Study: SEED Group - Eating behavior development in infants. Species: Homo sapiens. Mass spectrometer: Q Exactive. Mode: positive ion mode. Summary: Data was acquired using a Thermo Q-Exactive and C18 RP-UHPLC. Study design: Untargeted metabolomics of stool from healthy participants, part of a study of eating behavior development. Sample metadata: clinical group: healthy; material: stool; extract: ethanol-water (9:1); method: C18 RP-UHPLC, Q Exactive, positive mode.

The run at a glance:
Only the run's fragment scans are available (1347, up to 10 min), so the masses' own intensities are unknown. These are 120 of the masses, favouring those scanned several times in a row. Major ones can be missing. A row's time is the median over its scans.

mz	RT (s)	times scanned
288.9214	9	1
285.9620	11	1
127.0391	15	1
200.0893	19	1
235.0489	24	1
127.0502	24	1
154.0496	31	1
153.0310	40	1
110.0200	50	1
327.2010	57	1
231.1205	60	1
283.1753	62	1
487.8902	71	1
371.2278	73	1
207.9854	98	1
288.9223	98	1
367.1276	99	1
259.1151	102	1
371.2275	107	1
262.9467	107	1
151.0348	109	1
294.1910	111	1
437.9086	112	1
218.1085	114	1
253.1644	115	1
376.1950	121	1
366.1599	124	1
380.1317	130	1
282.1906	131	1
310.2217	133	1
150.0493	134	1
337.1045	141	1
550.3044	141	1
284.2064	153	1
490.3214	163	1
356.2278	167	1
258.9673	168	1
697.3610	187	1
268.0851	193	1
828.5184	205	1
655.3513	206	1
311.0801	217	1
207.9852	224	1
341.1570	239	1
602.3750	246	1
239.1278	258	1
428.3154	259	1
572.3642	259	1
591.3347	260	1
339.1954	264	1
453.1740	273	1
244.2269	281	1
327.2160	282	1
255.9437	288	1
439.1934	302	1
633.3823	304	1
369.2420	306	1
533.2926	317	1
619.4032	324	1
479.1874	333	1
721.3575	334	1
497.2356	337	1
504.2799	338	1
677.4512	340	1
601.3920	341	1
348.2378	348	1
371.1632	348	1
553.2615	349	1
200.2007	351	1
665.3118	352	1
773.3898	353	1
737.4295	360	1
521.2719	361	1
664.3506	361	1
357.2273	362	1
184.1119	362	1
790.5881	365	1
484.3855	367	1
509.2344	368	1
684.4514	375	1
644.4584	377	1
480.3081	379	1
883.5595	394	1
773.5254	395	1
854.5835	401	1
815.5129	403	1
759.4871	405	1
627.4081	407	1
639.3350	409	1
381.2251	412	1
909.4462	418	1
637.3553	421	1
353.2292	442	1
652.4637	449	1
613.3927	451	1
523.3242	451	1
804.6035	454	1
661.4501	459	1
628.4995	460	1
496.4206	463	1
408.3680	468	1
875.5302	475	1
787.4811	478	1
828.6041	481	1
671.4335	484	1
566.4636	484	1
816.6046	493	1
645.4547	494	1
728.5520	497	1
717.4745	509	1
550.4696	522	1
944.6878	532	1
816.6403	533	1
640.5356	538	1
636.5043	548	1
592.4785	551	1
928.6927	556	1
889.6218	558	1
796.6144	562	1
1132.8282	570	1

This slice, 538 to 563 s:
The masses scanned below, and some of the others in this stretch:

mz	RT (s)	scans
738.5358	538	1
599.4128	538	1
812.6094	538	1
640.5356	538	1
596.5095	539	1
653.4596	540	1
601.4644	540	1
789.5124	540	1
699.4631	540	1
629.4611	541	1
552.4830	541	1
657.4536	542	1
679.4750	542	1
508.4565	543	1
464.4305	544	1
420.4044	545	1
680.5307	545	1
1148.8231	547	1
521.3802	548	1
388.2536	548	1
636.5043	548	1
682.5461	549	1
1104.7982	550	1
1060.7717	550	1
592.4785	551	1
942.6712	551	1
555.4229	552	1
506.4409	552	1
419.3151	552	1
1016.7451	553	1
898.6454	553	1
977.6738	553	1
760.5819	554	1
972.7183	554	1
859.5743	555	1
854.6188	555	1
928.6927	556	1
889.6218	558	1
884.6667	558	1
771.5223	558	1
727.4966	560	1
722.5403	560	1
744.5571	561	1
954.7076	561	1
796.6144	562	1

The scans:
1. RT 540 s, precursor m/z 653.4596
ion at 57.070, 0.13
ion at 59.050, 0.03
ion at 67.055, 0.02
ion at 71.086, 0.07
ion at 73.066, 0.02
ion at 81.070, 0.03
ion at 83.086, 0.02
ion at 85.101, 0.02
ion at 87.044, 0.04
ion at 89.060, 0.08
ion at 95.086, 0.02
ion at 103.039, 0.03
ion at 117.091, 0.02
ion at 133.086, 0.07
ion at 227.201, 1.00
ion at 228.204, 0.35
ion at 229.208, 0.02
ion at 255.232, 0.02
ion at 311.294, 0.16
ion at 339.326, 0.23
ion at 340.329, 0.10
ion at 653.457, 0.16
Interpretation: Small ions: 89.060 C4H9O2+, 71.086 C5H11+, 57.070 C4H9+. Formula: undetermined. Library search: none.

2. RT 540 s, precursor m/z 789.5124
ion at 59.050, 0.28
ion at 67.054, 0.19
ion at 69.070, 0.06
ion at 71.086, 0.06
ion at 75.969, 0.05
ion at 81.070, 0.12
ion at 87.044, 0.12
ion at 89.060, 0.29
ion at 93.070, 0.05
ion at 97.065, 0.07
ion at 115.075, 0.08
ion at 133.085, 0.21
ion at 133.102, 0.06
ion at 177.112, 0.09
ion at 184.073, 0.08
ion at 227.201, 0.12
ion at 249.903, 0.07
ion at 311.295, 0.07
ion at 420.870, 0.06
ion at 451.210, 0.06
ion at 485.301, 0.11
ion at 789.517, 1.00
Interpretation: [M+K]+ of C40H78O12; a weak lead is CCCCCCCCCCCC(=O)OCCOCCOCCOCCOCCOCCOCCOCCOCCOC(=O)CCCCCCCCC or something close to it. Another ion of the same compound would help confirm this. (p = 0.51).
Fragment ions:
- m/z 59.050 C3H7O+
- m/z 67.054 C5H7+
- m/z 69.070 C5H9+
- m/z 71.086 C5H11+
- m/z 81.070 C6H9+
- m/z 87.044 C4H7O2+
- m/z 89.060 C4H9O2+
- m/z 93.070 C7H9+
- m/z 97.065 C6H9O+
- m/z 115.075 C6H11O2+
- m/z 177.112 C8H17O4+
- m/z 227.201 C14H27O2+
- m/z 311.295 C20H39O2+
- m/z 789.517 precursor

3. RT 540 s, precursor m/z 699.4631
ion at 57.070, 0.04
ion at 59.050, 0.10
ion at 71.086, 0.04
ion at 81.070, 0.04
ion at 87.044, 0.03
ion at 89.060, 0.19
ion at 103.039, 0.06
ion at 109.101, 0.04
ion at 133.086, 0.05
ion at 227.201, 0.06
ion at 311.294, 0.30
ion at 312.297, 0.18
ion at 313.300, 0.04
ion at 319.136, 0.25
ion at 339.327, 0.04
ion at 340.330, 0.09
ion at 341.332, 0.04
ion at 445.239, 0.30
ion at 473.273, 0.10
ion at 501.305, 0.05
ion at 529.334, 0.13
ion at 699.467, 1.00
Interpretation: Small ions: 109.101 C8H13+, 103.039 C4H7O3+, 89.060 C4H9O2+, 87.044 C4H7O2+, 81.070 C6H9+, 71.086 C5H11+, 59.050 C3H7O+, 57.070 C4H9+. Formula: undetermined. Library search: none.

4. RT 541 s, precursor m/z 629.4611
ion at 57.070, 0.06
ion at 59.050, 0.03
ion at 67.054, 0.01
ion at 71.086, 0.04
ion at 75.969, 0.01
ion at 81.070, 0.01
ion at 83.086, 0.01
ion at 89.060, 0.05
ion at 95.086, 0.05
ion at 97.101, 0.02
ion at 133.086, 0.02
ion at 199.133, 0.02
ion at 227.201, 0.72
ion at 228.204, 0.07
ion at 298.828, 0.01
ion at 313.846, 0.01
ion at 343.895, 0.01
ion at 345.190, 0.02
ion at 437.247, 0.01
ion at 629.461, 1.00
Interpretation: [M+Na]+ of C33H66O9; a weak lead is CCCCCCCCCCCC(=O)OCCOCCOCCOCCOCCOCCOCCOCCCCCCC or something close to it. (p = 0.63).
Fragment ions:
- m/z 57.070 C4H9+
- m/z 71.086 C5H11+
- m/z 95.086 C7H11+
- m/z 227.201 C14H27O2+
- m/z 629.461 precursor

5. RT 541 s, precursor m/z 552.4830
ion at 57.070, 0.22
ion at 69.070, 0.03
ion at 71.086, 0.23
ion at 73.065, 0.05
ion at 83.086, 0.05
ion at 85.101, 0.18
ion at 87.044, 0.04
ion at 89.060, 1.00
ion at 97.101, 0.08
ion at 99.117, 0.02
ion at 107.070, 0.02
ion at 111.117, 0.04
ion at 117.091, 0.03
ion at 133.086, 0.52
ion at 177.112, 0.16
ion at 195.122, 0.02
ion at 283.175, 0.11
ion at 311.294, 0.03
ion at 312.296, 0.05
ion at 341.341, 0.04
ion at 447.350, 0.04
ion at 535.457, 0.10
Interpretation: [M+NH4]+ of C30H62O7; a weak lead is CCCCCCCCCCCCCCCCCCOCCOCCOCCOCCOCCOCCO or something close to it. (p = 0.67). Likely class: Organooxygen compounds.
Fragment ions:
- m/z 57.070 C4H9+
- m/z 71.086 C5H11+
- m/z 73.065 C4H9O+
- m/z 83.086 C6H11+
- m/z 85.101 C6H13+
- m/z 97.101 C7H13+
- m/z 283.175 C12H27O7+
- m/z 535.457 C30H63O7+ (loss of NH3)

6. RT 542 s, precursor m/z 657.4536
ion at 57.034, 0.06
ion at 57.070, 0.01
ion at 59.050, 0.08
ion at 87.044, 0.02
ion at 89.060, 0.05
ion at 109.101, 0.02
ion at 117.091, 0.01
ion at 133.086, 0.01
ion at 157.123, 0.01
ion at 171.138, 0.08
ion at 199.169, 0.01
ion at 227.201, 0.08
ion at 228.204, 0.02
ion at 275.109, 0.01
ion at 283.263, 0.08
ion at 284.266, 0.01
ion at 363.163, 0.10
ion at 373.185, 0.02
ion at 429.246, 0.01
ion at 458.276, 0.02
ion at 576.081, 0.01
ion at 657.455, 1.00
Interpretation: Small ions: 171.138 C10H19O2+, 157.123 C9H17O2+, 109.101 C8H13+, 89.060 C4H9O2+, 87.044 C4H7O2+, 59.050 C3H7O+, 57.070 C4H9+, 57.034 C3H5O+. Formula: undetermined. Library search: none.

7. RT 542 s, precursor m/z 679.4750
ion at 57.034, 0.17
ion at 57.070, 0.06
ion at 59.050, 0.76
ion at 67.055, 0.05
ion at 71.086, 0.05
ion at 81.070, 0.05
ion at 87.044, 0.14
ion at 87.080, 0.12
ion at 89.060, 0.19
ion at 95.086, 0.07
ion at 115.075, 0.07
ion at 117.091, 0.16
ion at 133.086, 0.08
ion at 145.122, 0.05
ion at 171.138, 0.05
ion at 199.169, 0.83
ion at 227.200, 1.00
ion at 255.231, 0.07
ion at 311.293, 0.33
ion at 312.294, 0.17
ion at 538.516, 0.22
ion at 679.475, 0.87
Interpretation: Small ions: 95.086 C7H11+, 89.060 C4H9O2+, 87.080 C5H11O+, 87.044 C4H7O2+, 71.086 C5H11+, 67.055 C5H7+, 59.050 C3H7O+, 57.070 C4H9+, 57.034 C3H5O+. Formula candidates: C39H67O9+, score 0.17. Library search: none.

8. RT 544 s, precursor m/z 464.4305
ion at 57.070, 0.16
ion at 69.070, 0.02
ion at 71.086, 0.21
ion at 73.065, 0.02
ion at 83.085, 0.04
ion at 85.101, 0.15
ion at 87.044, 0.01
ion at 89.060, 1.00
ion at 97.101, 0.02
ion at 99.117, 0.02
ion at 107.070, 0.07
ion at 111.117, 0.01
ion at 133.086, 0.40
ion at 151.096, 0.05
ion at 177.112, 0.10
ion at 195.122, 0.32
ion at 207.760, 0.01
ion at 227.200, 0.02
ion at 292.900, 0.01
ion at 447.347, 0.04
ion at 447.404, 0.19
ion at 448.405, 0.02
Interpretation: [M+NH4]+ of C26H54O5; a weak lead is 2-[2-[2-(2-octadecoxyethoxy)ethoxy]ethoxy]ethanol, CCCCCCCCCCCCCCCCCCOCCOCCOCCOCCO or something close to it. (p = 0.68). Likely class: Organooxygen compounds.
Fragment ions:
- m/z 57.070 C4H9+
- m/z 71.086 C5H11+
- m/z 83.085 C6H11+
- m/z 85.101 C6H13+
- m/z 107.070 C4H11O3+
- m/z 151.096 C6H15O4+
- m/z 195.122 C8H19O5+
- m/z 447.404 C26H55O5+ (loss of NH3)

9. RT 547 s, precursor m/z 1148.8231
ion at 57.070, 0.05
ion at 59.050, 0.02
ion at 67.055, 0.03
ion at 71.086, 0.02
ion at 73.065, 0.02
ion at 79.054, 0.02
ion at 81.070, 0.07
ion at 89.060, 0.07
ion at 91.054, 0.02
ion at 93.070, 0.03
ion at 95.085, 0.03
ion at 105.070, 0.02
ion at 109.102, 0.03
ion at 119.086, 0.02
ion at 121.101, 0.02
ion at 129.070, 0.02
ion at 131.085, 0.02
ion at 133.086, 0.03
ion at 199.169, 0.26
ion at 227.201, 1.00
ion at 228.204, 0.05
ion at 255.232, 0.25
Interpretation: Small ions: 89.060 C4H9O2+, 81.070 C6H9+, 57.070 C4H9+. Formula: undetermined. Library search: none.

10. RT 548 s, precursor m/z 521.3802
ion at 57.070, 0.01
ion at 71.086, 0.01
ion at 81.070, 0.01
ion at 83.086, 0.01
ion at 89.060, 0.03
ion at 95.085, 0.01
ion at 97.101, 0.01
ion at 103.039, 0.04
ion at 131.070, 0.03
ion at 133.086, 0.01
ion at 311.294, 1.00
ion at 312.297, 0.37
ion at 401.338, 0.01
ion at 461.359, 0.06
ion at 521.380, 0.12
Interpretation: Likely formula C29H54O6 ([M+Na]+, ion C29H54NaO6+). A better scan would help confirm this. (p = 0.90).
Fragment ions:
- m/z 103.039 C4H7O3+
- m/z 311.294 C20H39O2+
- m/z 461.359 C27H50NaO4+ (loss of C2H4O2)
- m/z 521.380 precursor

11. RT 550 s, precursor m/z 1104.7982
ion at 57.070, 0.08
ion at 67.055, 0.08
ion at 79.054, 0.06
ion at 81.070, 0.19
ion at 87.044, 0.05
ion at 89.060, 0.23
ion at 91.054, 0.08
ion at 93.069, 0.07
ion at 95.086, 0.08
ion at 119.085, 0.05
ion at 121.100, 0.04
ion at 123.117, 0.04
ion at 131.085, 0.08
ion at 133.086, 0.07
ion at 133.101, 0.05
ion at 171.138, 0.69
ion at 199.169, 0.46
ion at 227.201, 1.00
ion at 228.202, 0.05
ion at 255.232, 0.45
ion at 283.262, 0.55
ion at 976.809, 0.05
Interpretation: Small ions: 171.138 C10H19O2+, 131.085 C10H11+, 95.086 C7H11+, 93.069 C7H9+, 91.054 C7H7+, 89.060 C4H9O2+, 81.070 C6H9+, 79.054 C6H7+, 67.055 C5H7+, 57.070 C4H9+. Formula: undetermined. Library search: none.

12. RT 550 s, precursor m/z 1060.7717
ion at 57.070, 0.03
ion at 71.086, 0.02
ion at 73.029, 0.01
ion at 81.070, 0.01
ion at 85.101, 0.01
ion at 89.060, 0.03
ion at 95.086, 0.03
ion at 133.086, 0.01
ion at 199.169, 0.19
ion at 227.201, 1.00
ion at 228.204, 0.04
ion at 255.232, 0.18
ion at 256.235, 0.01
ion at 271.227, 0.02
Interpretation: Likely formula C54H106O18 ([M+NH4]+, ion C54H110NO18+). (p = 0.75).
Fragment ions:
- m/z 199.169 C12H23O2+
- m/z 227.201 C14H27O2+
- m/z 255.232 C16H31O2+
Structure candidates for C54H106O18 [M+NH4]+, most likely first:
- CCCCCCCCCCCC(=O)OCCOCCOCCOCCOCCOCCOCCOCCOCCOCCOCCOCCOCCOCCOCCOC(=O)CCCCCCCCCCC (in silico), p=12%
- CCCCCCCCCCCCCC(=O)OCCOCCOCCOCCOCCOCCOCCOCCOCCOCCOCCOCCOCCOCCOCCOC(=O)CCCCCCCCC (in silico), p=5%
- none of these, p=83%

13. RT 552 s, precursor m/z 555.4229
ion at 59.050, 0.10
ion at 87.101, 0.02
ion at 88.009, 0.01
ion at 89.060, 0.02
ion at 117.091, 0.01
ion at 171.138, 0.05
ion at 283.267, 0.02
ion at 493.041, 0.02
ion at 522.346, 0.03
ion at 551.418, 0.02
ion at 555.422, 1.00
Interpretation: Likely formula C30H60O7 ([M+Na]+, ion C30H60NaO7+). Another ion of the same compound would help confirm this. (p = 0.78).
Fragment ions:
- m/z 59.050 C3H7O+
- m/z 117.091 C6H13O2+
- m/z 171.138 C10H19O2+
- m/z 555.422 precursor

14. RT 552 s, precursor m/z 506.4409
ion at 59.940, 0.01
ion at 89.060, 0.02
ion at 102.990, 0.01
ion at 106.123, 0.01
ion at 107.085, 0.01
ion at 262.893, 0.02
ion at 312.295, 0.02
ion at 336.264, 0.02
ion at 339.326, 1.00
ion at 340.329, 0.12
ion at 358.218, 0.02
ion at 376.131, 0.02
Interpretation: Likely formula C28H56O6 ([M+NH4]+, ion C28H60NO6+). Some main peaks are unassigned, so the spectrum may be mixed.

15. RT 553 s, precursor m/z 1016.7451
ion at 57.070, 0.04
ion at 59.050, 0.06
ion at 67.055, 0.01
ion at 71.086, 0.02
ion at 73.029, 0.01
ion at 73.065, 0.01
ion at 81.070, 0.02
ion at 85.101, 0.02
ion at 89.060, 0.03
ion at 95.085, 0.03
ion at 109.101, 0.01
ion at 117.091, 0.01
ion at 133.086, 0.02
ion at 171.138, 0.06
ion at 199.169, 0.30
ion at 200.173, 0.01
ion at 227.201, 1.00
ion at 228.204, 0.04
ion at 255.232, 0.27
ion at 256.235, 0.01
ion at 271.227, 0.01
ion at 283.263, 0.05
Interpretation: Small ions: 171.138 C10H19O2+, 59.050 C3H7O+. Formula: undetermined. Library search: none.

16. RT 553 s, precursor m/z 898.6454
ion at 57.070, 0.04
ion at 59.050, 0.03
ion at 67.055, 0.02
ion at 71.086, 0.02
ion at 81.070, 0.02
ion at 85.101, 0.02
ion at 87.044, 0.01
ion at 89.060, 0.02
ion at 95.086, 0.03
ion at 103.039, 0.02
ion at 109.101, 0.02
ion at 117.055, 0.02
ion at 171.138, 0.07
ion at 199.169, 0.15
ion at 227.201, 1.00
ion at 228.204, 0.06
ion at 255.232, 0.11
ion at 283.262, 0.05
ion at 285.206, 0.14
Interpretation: Ion formula probably C46H92NO15+. (p = 0.68).
Fragment ions:
- m/z 171.138 C10H19O2+
- m/z 199.169 C12H23O2+
- m/z 227.201 C14H27O2+
- m/z 255.232 C16H31O2+
- m/z 283.262 C18H35O2+
- m/z 285.206 C16H29O4+

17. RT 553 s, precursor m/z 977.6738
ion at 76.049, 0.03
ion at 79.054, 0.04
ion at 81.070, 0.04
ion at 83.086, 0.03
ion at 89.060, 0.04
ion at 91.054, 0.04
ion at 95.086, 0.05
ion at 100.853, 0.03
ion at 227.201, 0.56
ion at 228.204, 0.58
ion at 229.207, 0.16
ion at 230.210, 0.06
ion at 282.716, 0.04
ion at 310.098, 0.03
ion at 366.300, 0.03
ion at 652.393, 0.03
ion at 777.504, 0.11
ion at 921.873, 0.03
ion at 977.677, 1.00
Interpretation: Ion formula probably C50H98NaO16+.

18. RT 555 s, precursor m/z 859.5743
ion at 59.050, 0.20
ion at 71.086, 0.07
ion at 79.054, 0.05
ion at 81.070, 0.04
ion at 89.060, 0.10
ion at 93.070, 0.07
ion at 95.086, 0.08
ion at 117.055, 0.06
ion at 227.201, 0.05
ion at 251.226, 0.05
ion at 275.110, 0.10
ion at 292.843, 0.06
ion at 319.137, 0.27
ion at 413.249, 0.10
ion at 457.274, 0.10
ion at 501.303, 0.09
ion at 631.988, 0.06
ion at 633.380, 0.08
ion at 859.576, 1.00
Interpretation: Small ions: 117.055 C5H9O3+, 95.086 C7H11+, 93.070 C7H9+, 89.060 C4H9O2+, 81.070 C6H9+, 79.054 C6H7+, 71.086 C5H11+, 59.050 C3H7O+. Formula: undetermined. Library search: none.

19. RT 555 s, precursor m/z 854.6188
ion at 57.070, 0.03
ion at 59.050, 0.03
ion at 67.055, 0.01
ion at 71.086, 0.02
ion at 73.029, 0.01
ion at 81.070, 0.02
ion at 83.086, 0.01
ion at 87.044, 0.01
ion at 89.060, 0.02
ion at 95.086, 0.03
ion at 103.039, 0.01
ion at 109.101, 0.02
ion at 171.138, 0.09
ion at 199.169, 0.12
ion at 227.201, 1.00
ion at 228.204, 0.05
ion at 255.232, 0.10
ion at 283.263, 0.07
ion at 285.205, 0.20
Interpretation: Ion formula probably C44H88NO14+. (p = 0.68).
Fragment ions:
- m/z 171.138 C10H19O2+
- m/z 199.169 C12H23O2+
- m/z 227.201 C14H27O2+
- m/z 255.232 C16H31O2+
- m/z 283.263 C18H35O2+
- m/z 285.205 C16H29O4+

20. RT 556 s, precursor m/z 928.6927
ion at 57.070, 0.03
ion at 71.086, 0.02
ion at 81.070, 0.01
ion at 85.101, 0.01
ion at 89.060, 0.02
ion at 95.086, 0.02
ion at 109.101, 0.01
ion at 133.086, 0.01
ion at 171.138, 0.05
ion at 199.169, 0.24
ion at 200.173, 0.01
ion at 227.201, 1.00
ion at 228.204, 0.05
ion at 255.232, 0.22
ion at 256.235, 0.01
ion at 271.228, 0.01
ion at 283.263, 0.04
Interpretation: [M+NH4]+ of C48H94O15; a weak lead is CCCCCCCCCCCC(=O)OCCOCCOCCOCCOCCOCCOCCOCCOCCOCCOCCOCCOC(=O)CCCCCCCCCCC or something close to it. (p = 0.54). Likely class: Glycerolipids.
Fragment ions:
- m/z 171.138 C10H19O2+
- m/z 199.169 C12H23O2+
- m/z 227.201 C14H27O2+
- m/z 255.232 C16H31O2+
- m/z 283.263 C18H35O2+

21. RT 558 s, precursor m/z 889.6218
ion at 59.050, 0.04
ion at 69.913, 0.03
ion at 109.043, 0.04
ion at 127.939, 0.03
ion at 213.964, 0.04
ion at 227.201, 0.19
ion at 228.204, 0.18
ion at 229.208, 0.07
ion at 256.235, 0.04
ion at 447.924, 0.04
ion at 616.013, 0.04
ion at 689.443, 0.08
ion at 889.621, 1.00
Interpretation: [M+Na]+ of C46H90O14; a weak lead is CCCCCCCCCCCC(=O)OCCOCCOCCOCCOCCOCCOCCOCCOCCOCCOCCOC(=O)CCCCCCCCCCC or something close to it.

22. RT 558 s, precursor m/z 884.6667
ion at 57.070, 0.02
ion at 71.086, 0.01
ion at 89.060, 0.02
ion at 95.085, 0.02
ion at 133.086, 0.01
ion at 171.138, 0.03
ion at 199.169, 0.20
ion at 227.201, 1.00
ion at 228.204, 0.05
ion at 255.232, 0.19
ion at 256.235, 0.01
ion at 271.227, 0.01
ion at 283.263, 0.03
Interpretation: Elutes with scan 21, and together they fit one molecule, C46H90O14, as [M+Na]+ there and [M+NH4]+ here. So this ion is probably C46H94NO14+.
Fragment ions:
- m/z 199.169 C12H23O2+
- m/z 227.201 C14H27O2+
- m/z 255.232 C16H31O2+

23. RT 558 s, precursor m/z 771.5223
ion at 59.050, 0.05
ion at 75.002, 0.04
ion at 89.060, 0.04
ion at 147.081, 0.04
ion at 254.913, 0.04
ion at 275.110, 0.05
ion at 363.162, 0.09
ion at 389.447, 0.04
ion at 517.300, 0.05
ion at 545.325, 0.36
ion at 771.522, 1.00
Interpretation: Ion formula probably C40H76NaO12+.

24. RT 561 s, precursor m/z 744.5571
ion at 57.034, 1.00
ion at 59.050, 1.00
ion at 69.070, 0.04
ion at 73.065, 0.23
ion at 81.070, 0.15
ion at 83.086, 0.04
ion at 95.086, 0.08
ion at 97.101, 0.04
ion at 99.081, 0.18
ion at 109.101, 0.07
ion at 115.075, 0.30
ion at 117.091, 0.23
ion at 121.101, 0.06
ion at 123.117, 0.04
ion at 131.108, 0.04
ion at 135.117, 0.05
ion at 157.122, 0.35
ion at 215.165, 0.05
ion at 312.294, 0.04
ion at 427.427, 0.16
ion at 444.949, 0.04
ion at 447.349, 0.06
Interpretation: Small ions: 157.122 C9H17O2+, 135.117 C10H15+, 121.101 C9H13+, 117.091 C6H13O2+, 109.101 C8H13+, 99.081 C6H11O+, 95.086 C7H11+, 81.070 C6H9+, 73.065 C4H9O+, 59.050 C3H7O+, 57.034 C3H5O+. Formula candidates: C48H74NO5+, score 0.18. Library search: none.

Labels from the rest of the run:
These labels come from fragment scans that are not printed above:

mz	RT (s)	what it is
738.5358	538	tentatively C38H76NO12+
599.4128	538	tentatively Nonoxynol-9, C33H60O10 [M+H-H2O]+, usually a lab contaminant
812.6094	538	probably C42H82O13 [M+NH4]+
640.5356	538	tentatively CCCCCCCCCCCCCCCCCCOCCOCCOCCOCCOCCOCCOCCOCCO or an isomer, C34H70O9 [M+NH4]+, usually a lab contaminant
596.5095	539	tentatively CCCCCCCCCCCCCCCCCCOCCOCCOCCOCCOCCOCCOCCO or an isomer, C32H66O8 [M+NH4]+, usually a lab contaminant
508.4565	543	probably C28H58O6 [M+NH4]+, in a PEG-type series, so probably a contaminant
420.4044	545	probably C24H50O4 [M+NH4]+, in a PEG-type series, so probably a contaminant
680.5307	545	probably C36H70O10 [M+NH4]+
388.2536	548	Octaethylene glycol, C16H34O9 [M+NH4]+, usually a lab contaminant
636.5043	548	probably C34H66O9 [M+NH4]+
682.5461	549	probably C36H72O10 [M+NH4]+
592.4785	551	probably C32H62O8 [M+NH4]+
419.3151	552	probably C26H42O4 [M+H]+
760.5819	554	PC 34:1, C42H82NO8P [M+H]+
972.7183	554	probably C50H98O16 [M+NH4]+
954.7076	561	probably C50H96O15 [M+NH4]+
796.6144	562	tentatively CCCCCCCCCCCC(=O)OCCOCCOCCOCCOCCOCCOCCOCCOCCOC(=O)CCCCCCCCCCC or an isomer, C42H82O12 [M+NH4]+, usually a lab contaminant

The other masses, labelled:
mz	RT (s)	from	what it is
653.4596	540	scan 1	not assigned
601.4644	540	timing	probably [M+Na]+ of the molecule that gives 596.5095 (tentatively CCCCCCCCCCCCCCCCCCOCCOCCOCCOCCOCCOCCOCCO or an isomer), usually a lab contaminant
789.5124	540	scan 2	tentatively CCCCCCCCCCCC(=O)OCCOCCOCCOCCOCCOCCOCCOCCOCCOC(=O)CCCCCCCCC or an isomer, C40H78O12 [M+K]+, usually a lab contaminant
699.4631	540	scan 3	not assigned
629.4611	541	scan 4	tentatively CCCCCCCCCCCC(=O)OCCOCCOCCOCCOCCOCCOCCOCCCCCCC or an isomer, C33H66O9 [M+Na]+, usually a lab contaminant
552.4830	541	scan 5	tentatively CCCCCCCCCCCCCCCCCCOCCOCCOCCOCCOCCOCCO or an isomer, C30H62O7 [M+NH4]+, usually a lab contaminant
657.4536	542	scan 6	not assigned
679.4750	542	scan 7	not assigned
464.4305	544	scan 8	tentatively 2-[2-[2-(2-octadecoxyethoxy)ethoxy]ethoxy]ethanol or an isomer, C26H54O5 [M+NH4]+, usually a lab contaminant
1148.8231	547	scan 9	not assigned
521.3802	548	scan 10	probably C29H54O6 [M+Na]+
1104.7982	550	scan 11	not assigned
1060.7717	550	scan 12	probably C54H106O18 [M+NH4]+
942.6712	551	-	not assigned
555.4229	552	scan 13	probably C30H60O7 [M+Na]+
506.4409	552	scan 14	probably C28H56O6 [M+NH4]+ (the spectrum may be mixed)
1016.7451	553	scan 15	not assigned
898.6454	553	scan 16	tentatively C46H92NO15+
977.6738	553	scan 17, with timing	probably [M+Na]+ of the molecule that gives 972.7183 (C50H98O16)
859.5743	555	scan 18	not assigned
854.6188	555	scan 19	tentatively C44H88NO14+
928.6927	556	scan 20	tentatively CCCCCCCCCCCC(=O)OCCOCCOCCOCCOCCOCCOCCOCCOCCOCCOCCOCCOC(=O)CCCCCCCCCCC or an isomer, C48H94O15 [M+NH4]+, usually a lab contaminant
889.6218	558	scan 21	tentatively CCCCCCCCCCCC(=O)OCCOCCOCCOCCOCCOCCOCCOCCOCCOCCOCCOC(=O)CCCCCCCCCCC or an isomer, C46H90O14 [M+Na]+, usually a lab contaminant
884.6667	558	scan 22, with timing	probably [M+NH4]+ of the molecule that gives 889.6218 (C46H90O14), usually a lab contaminant
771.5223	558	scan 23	tentatively C40H76NaO12+
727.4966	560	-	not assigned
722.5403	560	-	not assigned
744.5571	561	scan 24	not assigned

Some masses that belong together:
- At 539 s, 2 masses probably come from one molecule, tentatively CCCCCCCCCCCCCCCCCCOCCOCCOCCOCCOCCOCCOCCO or an isomer (C32H66O8), usually a lab contaminant: 596.5095 [M+NH4]+ and 601.4644 [M+Na]+.
- At 554 s, 2 masses probably come from one molecule, C50H98O16: 972.7183 [M+NH4]+ and 977.6738 [M+Na]+.
- At 558 s, 2 masses probably come from one molecule, tentatively CCCCCCCCCCCC(=O)OCCOCCOCCOCCOCCOCCOCCOCCOCCOCCOCCOC(=O)CCCCCCCCCCC or an isomer (C46H90O14), usually a lab contaminant: 889.6218 [M+Na]+ and 884.6667 [M+NH4]+.